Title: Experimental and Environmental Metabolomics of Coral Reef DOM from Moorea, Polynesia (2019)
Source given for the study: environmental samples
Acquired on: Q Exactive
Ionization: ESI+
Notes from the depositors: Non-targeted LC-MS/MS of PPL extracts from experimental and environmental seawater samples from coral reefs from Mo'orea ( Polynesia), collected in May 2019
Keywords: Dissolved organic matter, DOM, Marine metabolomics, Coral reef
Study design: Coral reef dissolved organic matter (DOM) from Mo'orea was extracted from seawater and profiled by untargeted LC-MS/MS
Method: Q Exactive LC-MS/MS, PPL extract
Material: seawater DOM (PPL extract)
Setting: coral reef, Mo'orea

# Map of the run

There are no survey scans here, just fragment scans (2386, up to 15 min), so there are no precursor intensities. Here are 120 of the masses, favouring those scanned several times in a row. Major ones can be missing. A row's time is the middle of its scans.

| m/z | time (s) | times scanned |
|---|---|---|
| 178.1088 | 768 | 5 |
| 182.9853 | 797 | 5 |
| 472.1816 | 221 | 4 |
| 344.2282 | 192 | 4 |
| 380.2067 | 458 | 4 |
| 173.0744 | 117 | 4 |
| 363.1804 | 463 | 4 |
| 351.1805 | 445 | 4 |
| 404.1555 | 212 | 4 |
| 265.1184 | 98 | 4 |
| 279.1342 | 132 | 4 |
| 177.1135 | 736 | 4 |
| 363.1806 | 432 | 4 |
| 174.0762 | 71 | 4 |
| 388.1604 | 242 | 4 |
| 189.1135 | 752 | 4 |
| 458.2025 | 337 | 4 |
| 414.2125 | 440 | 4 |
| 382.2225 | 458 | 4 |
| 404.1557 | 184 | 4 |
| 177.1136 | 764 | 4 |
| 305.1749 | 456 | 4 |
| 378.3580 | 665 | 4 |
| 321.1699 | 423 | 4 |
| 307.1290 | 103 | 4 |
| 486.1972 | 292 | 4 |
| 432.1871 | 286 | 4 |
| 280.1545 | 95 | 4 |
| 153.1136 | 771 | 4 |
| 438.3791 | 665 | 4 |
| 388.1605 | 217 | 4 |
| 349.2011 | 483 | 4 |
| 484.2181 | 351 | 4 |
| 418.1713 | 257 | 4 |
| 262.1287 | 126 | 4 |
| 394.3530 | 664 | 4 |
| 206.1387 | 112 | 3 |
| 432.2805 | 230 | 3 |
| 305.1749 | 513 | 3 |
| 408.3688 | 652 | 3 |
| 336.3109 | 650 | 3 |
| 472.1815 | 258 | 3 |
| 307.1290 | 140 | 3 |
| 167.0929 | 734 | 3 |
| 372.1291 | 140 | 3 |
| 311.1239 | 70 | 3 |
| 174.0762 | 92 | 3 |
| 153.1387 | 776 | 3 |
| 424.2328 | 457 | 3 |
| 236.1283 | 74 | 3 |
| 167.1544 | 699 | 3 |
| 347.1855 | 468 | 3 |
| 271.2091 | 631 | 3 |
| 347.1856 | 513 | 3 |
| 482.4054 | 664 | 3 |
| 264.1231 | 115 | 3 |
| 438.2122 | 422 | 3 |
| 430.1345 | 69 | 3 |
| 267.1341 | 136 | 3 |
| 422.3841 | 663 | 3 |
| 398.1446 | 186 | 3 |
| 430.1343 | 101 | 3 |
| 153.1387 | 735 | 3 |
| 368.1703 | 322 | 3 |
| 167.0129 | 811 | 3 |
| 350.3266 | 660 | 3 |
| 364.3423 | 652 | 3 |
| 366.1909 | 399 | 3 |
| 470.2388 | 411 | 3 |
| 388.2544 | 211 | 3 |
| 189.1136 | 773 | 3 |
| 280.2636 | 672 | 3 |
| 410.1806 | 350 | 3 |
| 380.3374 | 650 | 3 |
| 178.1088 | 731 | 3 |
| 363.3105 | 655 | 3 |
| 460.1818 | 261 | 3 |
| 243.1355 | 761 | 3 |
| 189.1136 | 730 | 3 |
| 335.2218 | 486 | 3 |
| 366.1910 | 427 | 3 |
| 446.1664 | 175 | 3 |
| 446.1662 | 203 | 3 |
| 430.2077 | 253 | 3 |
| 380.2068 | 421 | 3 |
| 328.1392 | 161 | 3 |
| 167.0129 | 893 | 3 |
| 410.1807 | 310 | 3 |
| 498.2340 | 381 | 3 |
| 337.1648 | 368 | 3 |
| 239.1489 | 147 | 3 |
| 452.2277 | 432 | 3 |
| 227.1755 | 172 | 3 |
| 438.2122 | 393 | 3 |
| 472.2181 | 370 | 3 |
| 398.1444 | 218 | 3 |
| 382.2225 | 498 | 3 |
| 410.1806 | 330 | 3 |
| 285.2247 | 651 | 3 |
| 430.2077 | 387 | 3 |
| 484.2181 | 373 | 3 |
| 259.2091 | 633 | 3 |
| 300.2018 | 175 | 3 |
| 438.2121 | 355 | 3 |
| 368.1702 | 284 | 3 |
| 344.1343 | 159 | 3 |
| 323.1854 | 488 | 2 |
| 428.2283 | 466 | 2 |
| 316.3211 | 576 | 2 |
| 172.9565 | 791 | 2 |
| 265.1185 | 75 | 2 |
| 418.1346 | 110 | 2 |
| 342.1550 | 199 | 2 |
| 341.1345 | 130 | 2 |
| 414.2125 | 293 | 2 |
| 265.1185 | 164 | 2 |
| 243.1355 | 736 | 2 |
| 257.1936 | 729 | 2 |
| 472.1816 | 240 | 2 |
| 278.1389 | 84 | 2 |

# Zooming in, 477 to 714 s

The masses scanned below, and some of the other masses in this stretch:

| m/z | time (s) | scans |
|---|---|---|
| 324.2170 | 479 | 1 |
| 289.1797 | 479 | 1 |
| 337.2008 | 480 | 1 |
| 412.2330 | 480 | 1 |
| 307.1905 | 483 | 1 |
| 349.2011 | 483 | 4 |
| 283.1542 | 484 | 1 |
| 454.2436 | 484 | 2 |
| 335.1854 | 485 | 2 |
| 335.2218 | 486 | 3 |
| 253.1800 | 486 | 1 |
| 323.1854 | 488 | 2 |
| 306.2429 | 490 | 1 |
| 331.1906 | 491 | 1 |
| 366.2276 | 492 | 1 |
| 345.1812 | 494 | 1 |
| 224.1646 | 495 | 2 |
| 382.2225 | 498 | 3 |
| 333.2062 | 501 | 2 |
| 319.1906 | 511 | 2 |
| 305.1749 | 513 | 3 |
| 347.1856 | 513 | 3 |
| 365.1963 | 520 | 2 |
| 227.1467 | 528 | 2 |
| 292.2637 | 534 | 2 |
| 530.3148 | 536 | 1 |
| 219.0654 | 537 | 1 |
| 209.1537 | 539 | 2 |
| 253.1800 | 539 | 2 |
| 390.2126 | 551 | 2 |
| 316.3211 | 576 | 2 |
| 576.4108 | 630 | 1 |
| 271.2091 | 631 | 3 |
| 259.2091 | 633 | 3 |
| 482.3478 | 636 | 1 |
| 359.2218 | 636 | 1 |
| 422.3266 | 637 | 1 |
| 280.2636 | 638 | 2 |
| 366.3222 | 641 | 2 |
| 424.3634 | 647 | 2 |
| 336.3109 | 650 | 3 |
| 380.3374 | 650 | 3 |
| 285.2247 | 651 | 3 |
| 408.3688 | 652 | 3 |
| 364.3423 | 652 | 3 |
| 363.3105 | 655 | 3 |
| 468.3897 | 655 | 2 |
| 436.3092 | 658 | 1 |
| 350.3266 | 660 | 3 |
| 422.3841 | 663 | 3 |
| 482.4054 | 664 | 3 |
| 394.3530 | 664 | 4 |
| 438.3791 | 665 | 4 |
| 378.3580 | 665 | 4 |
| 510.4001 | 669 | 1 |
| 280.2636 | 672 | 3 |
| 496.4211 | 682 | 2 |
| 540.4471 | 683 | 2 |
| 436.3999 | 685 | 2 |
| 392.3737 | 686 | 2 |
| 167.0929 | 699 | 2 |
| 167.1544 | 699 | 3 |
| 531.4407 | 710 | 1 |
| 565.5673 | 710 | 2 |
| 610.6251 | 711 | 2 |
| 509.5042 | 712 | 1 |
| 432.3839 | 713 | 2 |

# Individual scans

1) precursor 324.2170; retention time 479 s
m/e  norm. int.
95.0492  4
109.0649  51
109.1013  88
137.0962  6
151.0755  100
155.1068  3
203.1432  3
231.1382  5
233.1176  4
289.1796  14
Composition C18H30NO4+; not identified further.
Peak formulas, by exact mass: 289.1796 C18H25O3+ (loss of H2O + NH3) | 231.1382 C15H19O2+ | 151.0755 C9H11O2+ | 137.0962 C9H13O+ | 109.1013 C8H13+ | 109.0649 C7H9O+

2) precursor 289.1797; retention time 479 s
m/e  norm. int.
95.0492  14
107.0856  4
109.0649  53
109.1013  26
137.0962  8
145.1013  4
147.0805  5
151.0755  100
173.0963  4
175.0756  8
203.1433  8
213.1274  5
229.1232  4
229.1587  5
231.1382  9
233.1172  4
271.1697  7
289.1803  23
Composition C18H25O3+; not identified further.
Peak formulas, by exact mass: 289.1803 C18H25O3+ (precursor) | 271.1697 C18H23O2+ (loss of H2O) | 233.1172 C14H17O3+ (loss of C4H8) | 231.1382 C15H19O2+ (loss of C3H6O) | 229.1587 C16H21O+ (loss of C2H4O2) | 229.1232 C15H17O2+ (loss of C3H8O) | 213.1274 C15H17O+ (loss of C3H8O2) | 203.1433 C14H19O+ (loss of C4H6O2) | 175.0756 C11H11O2+ | 173.0963 C12H13O+ | 151.0755 C9H11O2+ | 147.0805 C10H11O+ | 145.1013 C11H13+ | 137.0962 C9H13O+ | 109.1013 C8H13+ | 109.0649 C7H9O+ | 107.0856 C8H11+ | 95.0492 C6H7O+

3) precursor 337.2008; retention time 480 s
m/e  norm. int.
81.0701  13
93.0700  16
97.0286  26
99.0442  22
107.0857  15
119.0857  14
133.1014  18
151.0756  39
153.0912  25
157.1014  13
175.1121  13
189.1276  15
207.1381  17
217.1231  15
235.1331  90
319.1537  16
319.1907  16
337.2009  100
Composition C19H29O5+; not identified further.
Peak formulas, by exact mass: 337.2009 C19H29O5+ (precursor) | 319.1907 C19H27O4+ (loss of H2O) | 235.1331 C14H19O3+ | 217.1231 C14H17O2+ | 207.1381 C13H19O2+ | 189.1276 C13H17O+ | 175.1121 C12H15O+ | 157.1014 C12H13+ | 153.0912 C9H13O2+ | 151.0756 C9H11O2+ | 133.1014 C10H13+ | 119.0857 C9H11+ | 107.0857 C8H11+ | 99.0442 C5H7O2+ | 97.0286 C5H5O2+ | 93.0700 C7H9+ | 81.0701 C6H9+

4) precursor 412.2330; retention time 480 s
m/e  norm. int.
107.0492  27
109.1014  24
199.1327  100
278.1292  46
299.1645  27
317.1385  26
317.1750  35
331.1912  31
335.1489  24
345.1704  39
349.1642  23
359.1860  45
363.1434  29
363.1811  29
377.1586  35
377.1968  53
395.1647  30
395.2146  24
C21H34NO7+; most likely C21H30O7 as [M+NH4]+. No structure assigned.
Peak formulas, by exact mass: 377.1968 C21H29O6+ (loss of H2O + NH3) | 363.1811 C20H27O6+ | 359.1860 C21H27O5+ (loss of 2 H2O + NH3) | 349.1642 C19H25O6+ | 345.1704 C20H25O5+ | 335.1489 C18H23O6+ | 331.1912 C20H27O4+ | 317.1750 C19H25O4+ | 317.1385 C18H21O5+ | 299.1645 C19H23O3+ | 199.1327 C11H19O3+ | 109.1014 C8H13+ | 107.0492 C7H7O+

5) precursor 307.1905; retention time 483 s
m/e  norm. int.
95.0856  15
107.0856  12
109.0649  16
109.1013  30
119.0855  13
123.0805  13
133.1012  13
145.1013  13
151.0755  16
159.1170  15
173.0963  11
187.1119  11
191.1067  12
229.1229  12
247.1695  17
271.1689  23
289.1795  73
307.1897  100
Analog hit: parthenolide | C=C1C(=O)OC2C1CCC(C)=CCCC1(C)OC21 | [M+H]+ | delta +58.0419 | +C3H6O. 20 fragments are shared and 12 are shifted. That gives C18H26O4 ([M+H]+). Treat the relationship as a lead only.
Peak formulas, by exact mass: 307.1897 C18H27O4+ (precursor) | 289.1795 C18H25O3+ (loss of H2O) | 271.1689 C18H23O2+ (loss of 2 H2O) | 247.1695 C16H23O2+ (loss of C2H4O2) | 229.1229 C15H17O2+ | 191.1067 C12H15O2+ | 187.1119 C13H15O+ | 173.0963 C12H13O+ | 159.1170 C12H15+ | 151.0755 C9H11O2+ | 145.1013 C11H13+ | 133.1012 C10H13+ | 123.0805 C8H11O+ | 119.0855 C9H11+ | 109.1013 C8H13+ | 109.0649 C7H9O+ | 107.0856 C8H11+ | 95.0856 C7H11+

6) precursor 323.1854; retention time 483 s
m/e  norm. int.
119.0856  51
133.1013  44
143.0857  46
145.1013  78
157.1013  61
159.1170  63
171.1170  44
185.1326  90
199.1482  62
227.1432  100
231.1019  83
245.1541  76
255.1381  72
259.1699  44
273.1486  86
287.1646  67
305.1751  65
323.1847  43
Composition C18H27O5+; not identified further.
Peak formulas, by exact mass: 323.1847 C18H27O5+ (precursor) | 305.1751 C18H25O4+ (loss of H2O) | 287.1646 C18H23O3+ (loss of 2 H2O) | 273.1486 C17H21O3+ | 259.1699 C17H23O2+ (loss of CH2O2 + H2O) | 255.1381 C17H19O2+ | 245.1541 C16H21O2+ (loss of C2H6O3) | 227.1432 C16H19O+ | 199.1482 C15H19+ | 185.1326 C14H17+ | 171.1170 C13H15+ | 159.1170 C12H15+ | 157.1013 C12H13+ | 145.1013 C11H13+ | 143.0857 C11H11+ | 133.1013 C10H13+ | 119.0856 C9H11+

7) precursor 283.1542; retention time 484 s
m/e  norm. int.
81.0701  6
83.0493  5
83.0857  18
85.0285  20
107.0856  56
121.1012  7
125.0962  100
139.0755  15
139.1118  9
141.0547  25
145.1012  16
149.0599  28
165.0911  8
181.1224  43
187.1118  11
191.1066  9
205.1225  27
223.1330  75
Composition C15H23O5+; not identified further.
Peak formulas, by exact mass: 223.1330 C13H19O3+ (loss of C2H4O2) | 205.1225 C13H17O2+ (loss of C2H6O3) | 191.1066 C12H15O2+ (loss of C3H8O3) | 187.1118 C13H15O+ | 181.1224 C11H17O2+ | 165.0911 C10H13O2+ | 149.0599 C9H9O2+ | 145.1012 C11H13+ | 141.0547 C7H9O3+ | 139.1118 C9H15O+ | 139.0755 C8H11O2+ | 125.0962 C8H13O+ | 121.1012 C9H13+ | 107.0856 C8H11+ | 85.0285 C4H5O2+ | 83.0857 C6H11+ | 83.0493 C5H7O+ | 81.0701 C6H9+

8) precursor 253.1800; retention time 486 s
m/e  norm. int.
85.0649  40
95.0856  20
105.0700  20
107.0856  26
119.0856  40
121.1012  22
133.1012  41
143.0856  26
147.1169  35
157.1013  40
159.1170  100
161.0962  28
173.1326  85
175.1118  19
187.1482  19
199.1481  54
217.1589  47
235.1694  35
C15H25O3+; most likely C15H24O3 as [M+H]+. No structure assigned.
Peak formulas, by exact mass: 235.1694 C15H23O2+ (loss of H2O) | 217.1589 C15H21O+ (loss of 2 H2O) | 199.1481 C15H19+ (loss of 3 H2O) | 187.1482 C14H19+ | 175.1118 C12H15O+ | 173.1326 C13H17+ | 159.1170 C12H15+ | 157.1013 C12H13+ | 147.1169 C11H15+ | 133.1012 C10H13+ | 121.1012 C9H13+ | 119.0856 C9H11+ | 107.0856 C8H11+ | 105.0700 C8H9+ | 95.0856 C7H11+ | 85.0649 C5H9O+

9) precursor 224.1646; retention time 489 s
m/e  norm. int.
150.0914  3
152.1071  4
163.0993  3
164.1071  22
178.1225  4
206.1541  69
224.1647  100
C13H22NO2+; most likely C13H21NO2 as [M+H]+. No structure assigned.
Peak formulas, by exact mass: 224.1647 C13H22NO2+ (precursor) | 206.1541 C13H20NO+ (loss of H2O) | 178.1225 C11H16NO+ (loss of C2H6O) | 164.1071 C10H14NO+ (loss of C3H8O) | 152.1071 C9H14NO+ (loss of C4H8O) | 150.0914 C9H12NO+ (loss of C4H10O)

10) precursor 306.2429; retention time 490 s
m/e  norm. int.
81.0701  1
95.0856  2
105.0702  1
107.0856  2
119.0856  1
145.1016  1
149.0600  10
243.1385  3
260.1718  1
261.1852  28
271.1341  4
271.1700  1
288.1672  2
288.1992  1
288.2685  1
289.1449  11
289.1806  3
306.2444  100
Composition C19H32NO2+; not identified further.
Peak formulas, by exact mass: 306.2444 C19H32NO2+ (precursor) | 261.1852 C17H25O2+ (loss of C2H7N) | 149.0600 C9H9O2+ | 145.1016 C11H13+ | 119.0856 C9H11+ | 107.0856 C8H11+ | 105.0702 C8H9+ | 95.0856 C7H11+ | 81.0701 C6H9+

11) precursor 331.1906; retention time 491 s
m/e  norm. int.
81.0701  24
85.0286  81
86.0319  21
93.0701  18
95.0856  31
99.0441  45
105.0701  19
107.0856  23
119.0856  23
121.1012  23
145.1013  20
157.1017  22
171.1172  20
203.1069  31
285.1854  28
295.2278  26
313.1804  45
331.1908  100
Composition C20H27O4+; not identified further.
Peak formulas, by exact mass: 331.1908 C20H27O4+ (precursor) | 313.1804 C20H25O3+ (loss of H2O) | 285.1854 C19H25O2+ (loss of CH2O2) | 203.1069 C13H15O2+ | 171.1172 C13H15+ | 157.1017 C12H13+ | 145.1013 C11H13+ | 121.1012 C9H13+ | 119.0856 C9H11+ | 107.0856 C8H11+ | 105.0701 C8H9+ | 99.0441 C5H7O2+ | 95.0856 C7H11+ | 93.0701 C7H9+ | 85.0286 C4H5O2+ | 81.0701 C6H9+

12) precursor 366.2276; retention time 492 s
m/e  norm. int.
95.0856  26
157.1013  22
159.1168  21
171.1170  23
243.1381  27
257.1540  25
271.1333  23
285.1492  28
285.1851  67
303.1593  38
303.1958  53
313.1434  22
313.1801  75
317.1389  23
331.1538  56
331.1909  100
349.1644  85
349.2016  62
C20H32NO5+; most likely C20H28O5 as [M+NH4]+. No structure assigned.
Peak formulas, by exact mass: 349.2016 C20H29O5+ (loss of NH3) | 331.1909 C20H27O4+ (loss of H2O + NH3) | 313.1801 C20H25O3+ (loss of 2 H2O + NH3) | 303.1958 C19H27O3+ (loss of CH5NO2) | 303.1593 C18H23O4+ | 285.1851 C19H25O2+ | 285.1492 C18H21O3+ | 271.1333 C17H19O3+ | 257.1540 C17H21O2+ | 171.1170 C13H15+ | 159.1168 C12H15+ | 157.1013 C12H13+ | 95.0856 C7H11+

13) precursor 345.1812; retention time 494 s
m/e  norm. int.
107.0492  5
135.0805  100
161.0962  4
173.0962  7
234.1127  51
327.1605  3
Composition C19H25N2O4+; not identified further.
Peak formulas, by exact mass: 234.1127 C13H16NO3+ | 173.0962 C12H13O+ | 135.0805 C9H11O+ | 107.0492 C7H7O+

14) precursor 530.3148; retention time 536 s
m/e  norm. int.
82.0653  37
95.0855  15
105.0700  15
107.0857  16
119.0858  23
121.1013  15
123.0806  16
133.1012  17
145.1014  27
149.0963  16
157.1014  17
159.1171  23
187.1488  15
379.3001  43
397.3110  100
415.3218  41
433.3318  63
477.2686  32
Tentative composition C27H48NO7S+.
Peak formulas, by exact mass: 477.2686 C27H41O5S+ (loss of 2 H2O + NH3) | 433.3318 C27H45O4+ (loss of H3NO3S) | 187.1488 C14H19+ | 159.1171 C12H15+ | 157.1014 C12H13+ | 149.0963 C10H13O+ | 145.1014 C11H13+ | 133.1012 C10H13+ | 123.0806 C8H11O+ | 121.1013 C9H13+ | 119.0858 C9H11+ | 107.0857 C8H11+ | 105.0700 C8H9+ | 95.0855 C7H11+

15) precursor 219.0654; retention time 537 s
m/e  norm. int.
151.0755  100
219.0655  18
Tentative composition C12H11O4+.

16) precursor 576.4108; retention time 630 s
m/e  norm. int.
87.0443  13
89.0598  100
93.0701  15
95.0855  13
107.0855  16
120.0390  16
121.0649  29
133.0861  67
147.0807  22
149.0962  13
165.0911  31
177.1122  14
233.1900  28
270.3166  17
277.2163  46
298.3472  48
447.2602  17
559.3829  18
Composition C30H58NO9+; not identified further.
Peak formulas, by exact mass: 559.3829 C30H55O9+ (loss of NH3) | 447.2602 C22H39O9+ | 298.3472 C20H44N+ | 277.2163 C18H29O2+ | 270.3166 C18H40N+ | 233.1900 C16H25O+ | 177.1122 C8H17O4+ | 165.0911 C10H13O2+ | 149.0962 C10H13O+ | 147.0807 C10H11O+ | 133.0861 C6H13O3+ | 121.0649 C8H9O+ | 107.0855 C8H11+ | 95.0855 C7H11+ | 93.0701 C7H9+ | 89.0598 C4H9O2+ | 87.0443 C4H7O2+

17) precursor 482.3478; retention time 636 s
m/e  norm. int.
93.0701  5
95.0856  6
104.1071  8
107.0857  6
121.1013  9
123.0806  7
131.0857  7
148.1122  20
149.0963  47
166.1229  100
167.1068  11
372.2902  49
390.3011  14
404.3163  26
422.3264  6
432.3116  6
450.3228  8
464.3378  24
Composition C27H48NO6+; not identified further.
Peak formulas, by exact mass: 464.3378 C27H46NO5+ (loss of H2O) | 450.3228 C26H44NO5+ (loss of CH4O) | 432.3116 C26H42NO4+ | 422.3264 C25H44NO4+ (loss of C2H4O2) | 404.3163 C25H42NO3+ (loss of C2H6O3) | 390.3011 C24H40NO3+ (loss of C3H8O3) | 372.2902 C24H38NO2+ | 167.1068 C10H15O2+ | 166.1229 C10H16NO+ | 149.0963 C10H13O+ | 148.1122 C10H14N+ | 131.0857 C10H11+ | 123.0806 C8H11O+ | 121.1013 C9H13+ | 107.0857 C8H11+ | 104.1071 C5H14NO+ | 95.0856 C7H11+ | 93.0701 C7H9+

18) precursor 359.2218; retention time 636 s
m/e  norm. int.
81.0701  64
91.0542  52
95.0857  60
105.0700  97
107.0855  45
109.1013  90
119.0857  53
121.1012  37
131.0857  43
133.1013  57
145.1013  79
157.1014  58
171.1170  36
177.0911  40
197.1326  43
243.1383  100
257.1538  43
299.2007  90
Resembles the [M+H-H2O]+ spectrum of FA 20:5;O (m/z 301.2162); the precursor differs by +C2H2O2. 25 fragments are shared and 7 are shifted. That gives C22H31O4+. The scaffold is a hypothesis.
Peak formulas, by exact mass: 299.2007 C20H27O2+ (loss of C2H4O2) | 257.1538 C17H21O2+ | 243.1383 C16H19O2+ | 197.1326 C15H17+ | 177.0911 C11H13O2+ | 171.1170 C13H15+ | 157.1014 C12H13+ | 145.1013 C11H13+ | 133.1013 C10H13+ | 131.0857 C10H11+ | 121.1012 C9H13+ | 119.0857 C9H11+ | 109.1013 C8H13+ | 107.0855 C8H11+ | 105.0700 C8H9+ | 95.0857 C7H11+ | 91.0542 C7H7+ | 81.0701 C6H9+

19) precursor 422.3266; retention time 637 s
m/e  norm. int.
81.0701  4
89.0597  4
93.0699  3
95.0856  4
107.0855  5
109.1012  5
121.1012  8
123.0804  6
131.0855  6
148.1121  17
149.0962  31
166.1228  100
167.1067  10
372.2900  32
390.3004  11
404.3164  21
Composition C25H44NO4+; not identified further.
Peak formulas, by exact mass: 404.3164 C25H42NO3+ (loss of H2O) | 390.3004 C24H40NO3+ (loss of CH4O) | 372.2900 C24H38NO2+ | 167.1067 C10H15O2+ | 166.1228 C10H16NO+ | 149.0962 C10H13O+ | 148.1121 C10H14N+ | 131.0855 C10H11+ | 123.0804 C8H11O+ | 121.1012 C9H13+ | 109.1012 C8H13+ | 107.0855 C8H11+ | 95.0856 C7H11+ | 81.0701 C6H9+

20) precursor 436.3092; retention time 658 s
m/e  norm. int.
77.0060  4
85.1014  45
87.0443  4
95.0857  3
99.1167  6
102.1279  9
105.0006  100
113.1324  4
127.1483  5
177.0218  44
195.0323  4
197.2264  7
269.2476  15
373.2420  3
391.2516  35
Losses from the precursor: C2H7N to 391.2516. Tentative formulas, best first: C22H46NO5S+ 0.67. Under C22H46NO5S+: assigned product ions: 391.2516 C20H39O5S+, 269.2476 C17H33O2+, 197.2264 C14H29+, 195.0323 C6H11O5S+, 177.0218 C6H9O4S+, 127.1483 C9H19+, 113.1324 C8H17+, 105.0006 C3H5O2S+, 99.1167 C7H15+, 85.1014 C6H13+.

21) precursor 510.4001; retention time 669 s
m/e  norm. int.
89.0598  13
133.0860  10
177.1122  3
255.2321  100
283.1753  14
[M+NH4]+ of C26H52O8; a weak lead is CCCCCCCCCCCCCC(=O)OCCOCCOCCOCCOCCOCCO or something close to it.
Peak formulas, by exact mass: 283.1753 C12H27O7+ | 255.2321 C16H31O2+ | 133.0860 C6H13O3+ | 89.0598 C4H9O2+

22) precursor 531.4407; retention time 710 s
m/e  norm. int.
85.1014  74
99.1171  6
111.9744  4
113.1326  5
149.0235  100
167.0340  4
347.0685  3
Composition C34H59O4+; not identified further.
Peak formulas, by exact mass: 167.0340 C8H7O4+ | 149.0235 C8H5O3+ | 113.1326 C8H17+ | 99.1171 C7H15+ | 85.1014 C6H13+

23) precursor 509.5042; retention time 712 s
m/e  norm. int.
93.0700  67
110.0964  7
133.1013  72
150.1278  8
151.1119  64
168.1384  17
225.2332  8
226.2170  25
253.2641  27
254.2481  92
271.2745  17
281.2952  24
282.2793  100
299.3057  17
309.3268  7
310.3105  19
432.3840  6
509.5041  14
Tentative composition C32H65N2O2+.
Peak formulas, by exact mass: 509.5041 C32H65N2O2+ (precursor) | 310.3105 C20H40NO+ | 309.3268 C20H41N2+ | 299.3057 C18H39N2O+ | 282.2793 C18H36NO+ | 281.2952 C18H37N2+ | 271.2745 C16H35N2O+ | 254.2481 C16H32NO+ | 253.2641 C16H33N2+ | 226.2170 C14H28NO+ | 225.2332 C14H29N2+ | 168.1384 C10H18NO+ | 151.1119 C10H15O+ | 150.1278 C10H16N+ | 133.1013 C10H13+ | 110.0964 C7H12N+ | 93.0700 C7H9+

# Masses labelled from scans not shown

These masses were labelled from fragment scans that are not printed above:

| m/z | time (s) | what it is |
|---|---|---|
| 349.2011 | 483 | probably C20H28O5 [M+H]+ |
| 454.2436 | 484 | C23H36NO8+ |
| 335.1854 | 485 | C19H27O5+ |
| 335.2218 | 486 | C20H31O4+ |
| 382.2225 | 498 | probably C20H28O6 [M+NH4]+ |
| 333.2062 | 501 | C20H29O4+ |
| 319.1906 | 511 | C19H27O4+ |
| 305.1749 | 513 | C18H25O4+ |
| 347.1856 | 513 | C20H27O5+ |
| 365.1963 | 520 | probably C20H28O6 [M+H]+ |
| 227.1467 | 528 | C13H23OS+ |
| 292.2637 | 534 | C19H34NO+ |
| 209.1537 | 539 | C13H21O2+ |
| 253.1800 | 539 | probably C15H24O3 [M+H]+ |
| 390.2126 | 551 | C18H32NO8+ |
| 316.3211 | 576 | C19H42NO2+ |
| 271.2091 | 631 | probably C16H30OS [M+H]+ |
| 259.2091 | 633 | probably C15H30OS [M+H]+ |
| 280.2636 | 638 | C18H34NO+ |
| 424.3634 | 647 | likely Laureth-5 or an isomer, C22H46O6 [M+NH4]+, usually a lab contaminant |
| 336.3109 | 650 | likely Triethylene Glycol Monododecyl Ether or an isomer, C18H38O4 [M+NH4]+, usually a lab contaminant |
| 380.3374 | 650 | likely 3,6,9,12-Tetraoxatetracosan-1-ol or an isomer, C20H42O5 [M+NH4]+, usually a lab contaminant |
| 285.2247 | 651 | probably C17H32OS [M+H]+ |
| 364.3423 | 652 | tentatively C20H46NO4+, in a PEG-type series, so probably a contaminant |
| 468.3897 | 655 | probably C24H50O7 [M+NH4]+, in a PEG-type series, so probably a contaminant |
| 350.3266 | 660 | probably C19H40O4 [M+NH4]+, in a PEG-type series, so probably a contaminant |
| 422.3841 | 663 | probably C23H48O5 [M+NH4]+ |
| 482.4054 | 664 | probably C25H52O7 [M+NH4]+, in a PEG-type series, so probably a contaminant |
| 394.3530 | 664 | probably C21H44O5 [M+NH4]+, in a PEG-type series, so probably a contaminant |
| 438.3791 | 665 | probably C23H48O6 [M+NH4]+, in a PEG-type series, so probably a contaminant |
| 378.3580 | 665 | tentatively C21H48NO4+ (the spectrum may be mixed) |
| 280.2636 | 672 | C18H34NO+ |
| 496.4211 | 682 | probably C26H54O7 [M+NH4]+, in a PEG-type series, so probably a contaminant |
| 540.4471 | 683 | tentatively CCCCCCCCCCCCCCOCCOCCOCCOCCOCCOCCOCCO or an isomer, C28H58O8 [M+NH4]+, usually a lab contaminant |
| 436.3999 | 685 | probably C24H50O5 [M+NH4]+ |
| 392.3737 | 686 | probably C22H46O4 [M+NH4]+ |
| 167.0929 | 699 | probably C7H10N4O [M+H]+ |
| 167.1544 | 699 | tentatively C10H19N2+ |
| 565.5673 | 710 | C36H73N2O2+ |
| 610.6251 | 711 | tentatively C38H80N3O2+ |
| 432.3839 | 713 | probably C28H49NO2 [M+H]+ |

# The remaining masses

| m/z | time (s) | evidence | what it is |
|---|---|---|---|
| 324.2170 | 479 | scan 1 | C18H30NO4+ |
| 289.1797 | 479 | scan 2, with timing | probably [M+H-H2O]+ of the molecule that gives 307.1905 (C18H26O4) |
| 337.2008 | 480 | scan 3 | C19H29O5+ |
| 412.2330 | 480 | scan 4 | probably C21H30O7 [M+NH4]+ |
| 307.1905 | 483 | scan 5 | probably C18H26O4 [M+H]+ |
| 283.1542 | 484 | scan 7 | C15H23O5+ |
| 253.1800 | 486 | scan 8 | probably C15H24O3 [M+H]+ |
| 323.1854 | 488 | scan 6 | C18H27O5+ |
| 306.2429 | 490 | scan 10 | C19H32NO2+ |
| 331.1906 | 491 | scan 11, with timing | probably [M+H-H2O]+ of the molecule that gives 366.2276 (C20H28O5) |
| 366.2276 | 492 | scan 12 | probably C20H28O5 [M+NH4]+ |
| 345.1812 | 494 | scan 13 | C19H25N2O4+ |
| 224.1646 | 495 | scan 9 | probably C13H21NO2 [M+H]+ |
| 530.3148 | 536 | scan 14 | tentatively C27H48NO7S+ |
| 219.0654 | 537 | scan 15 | tentatively C12H11O4+ |
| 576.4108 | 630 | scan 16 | C30H58NO9+ |
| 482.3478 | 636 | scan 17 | C27H48NO6+ |
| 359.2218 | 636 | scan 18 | C22H31O4+ |
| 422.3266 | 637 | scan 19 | C25H44NO4+ |
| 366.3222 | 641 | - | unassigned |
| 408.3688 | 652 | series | probably an ethoxylated polymer, in a series with steps of C2H4O |
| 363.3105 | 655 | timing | probably [M+H]+ of the molecule that gives 380.3374 (likely 3,6,9,12-Tetraoxatetracosan-1-ol or an isomer), usually a lab contaminant |
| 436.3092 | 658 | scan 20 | unassigned |
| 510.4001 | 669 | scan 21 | tentatively CCCCCCCCCCCCCC(=O)OCCOCCOCCOCCOCCOCCO or an isomer, C26H52O8 [M+NH4]+, usually a lab contaminant |
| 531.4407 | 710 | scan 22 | C34H59O4+ |
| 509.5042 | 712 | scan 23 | tentatively C32H65N2O2+ |

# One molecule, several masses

- At 483 s, 2 masses probably come from one molecule, C18H26O4: 307.1905 [M+H]+ and 289.1797 [M+H-H2O]+.
- At 492 s, 2 masses probably come from one molecule, C20H28O5: 366.2276 [M+NH4]+ and 331.1906 [M+H-H2O]+.
- At 650 s, 2 masses probably come from one molecule, likely 3,6,9,12-Tetraoxatetracosan-1-ol or an isomer (C20H42O5), usually a lab contaminant: 380.3374 [M+NH4]+ and 363.3105 [M+H]+.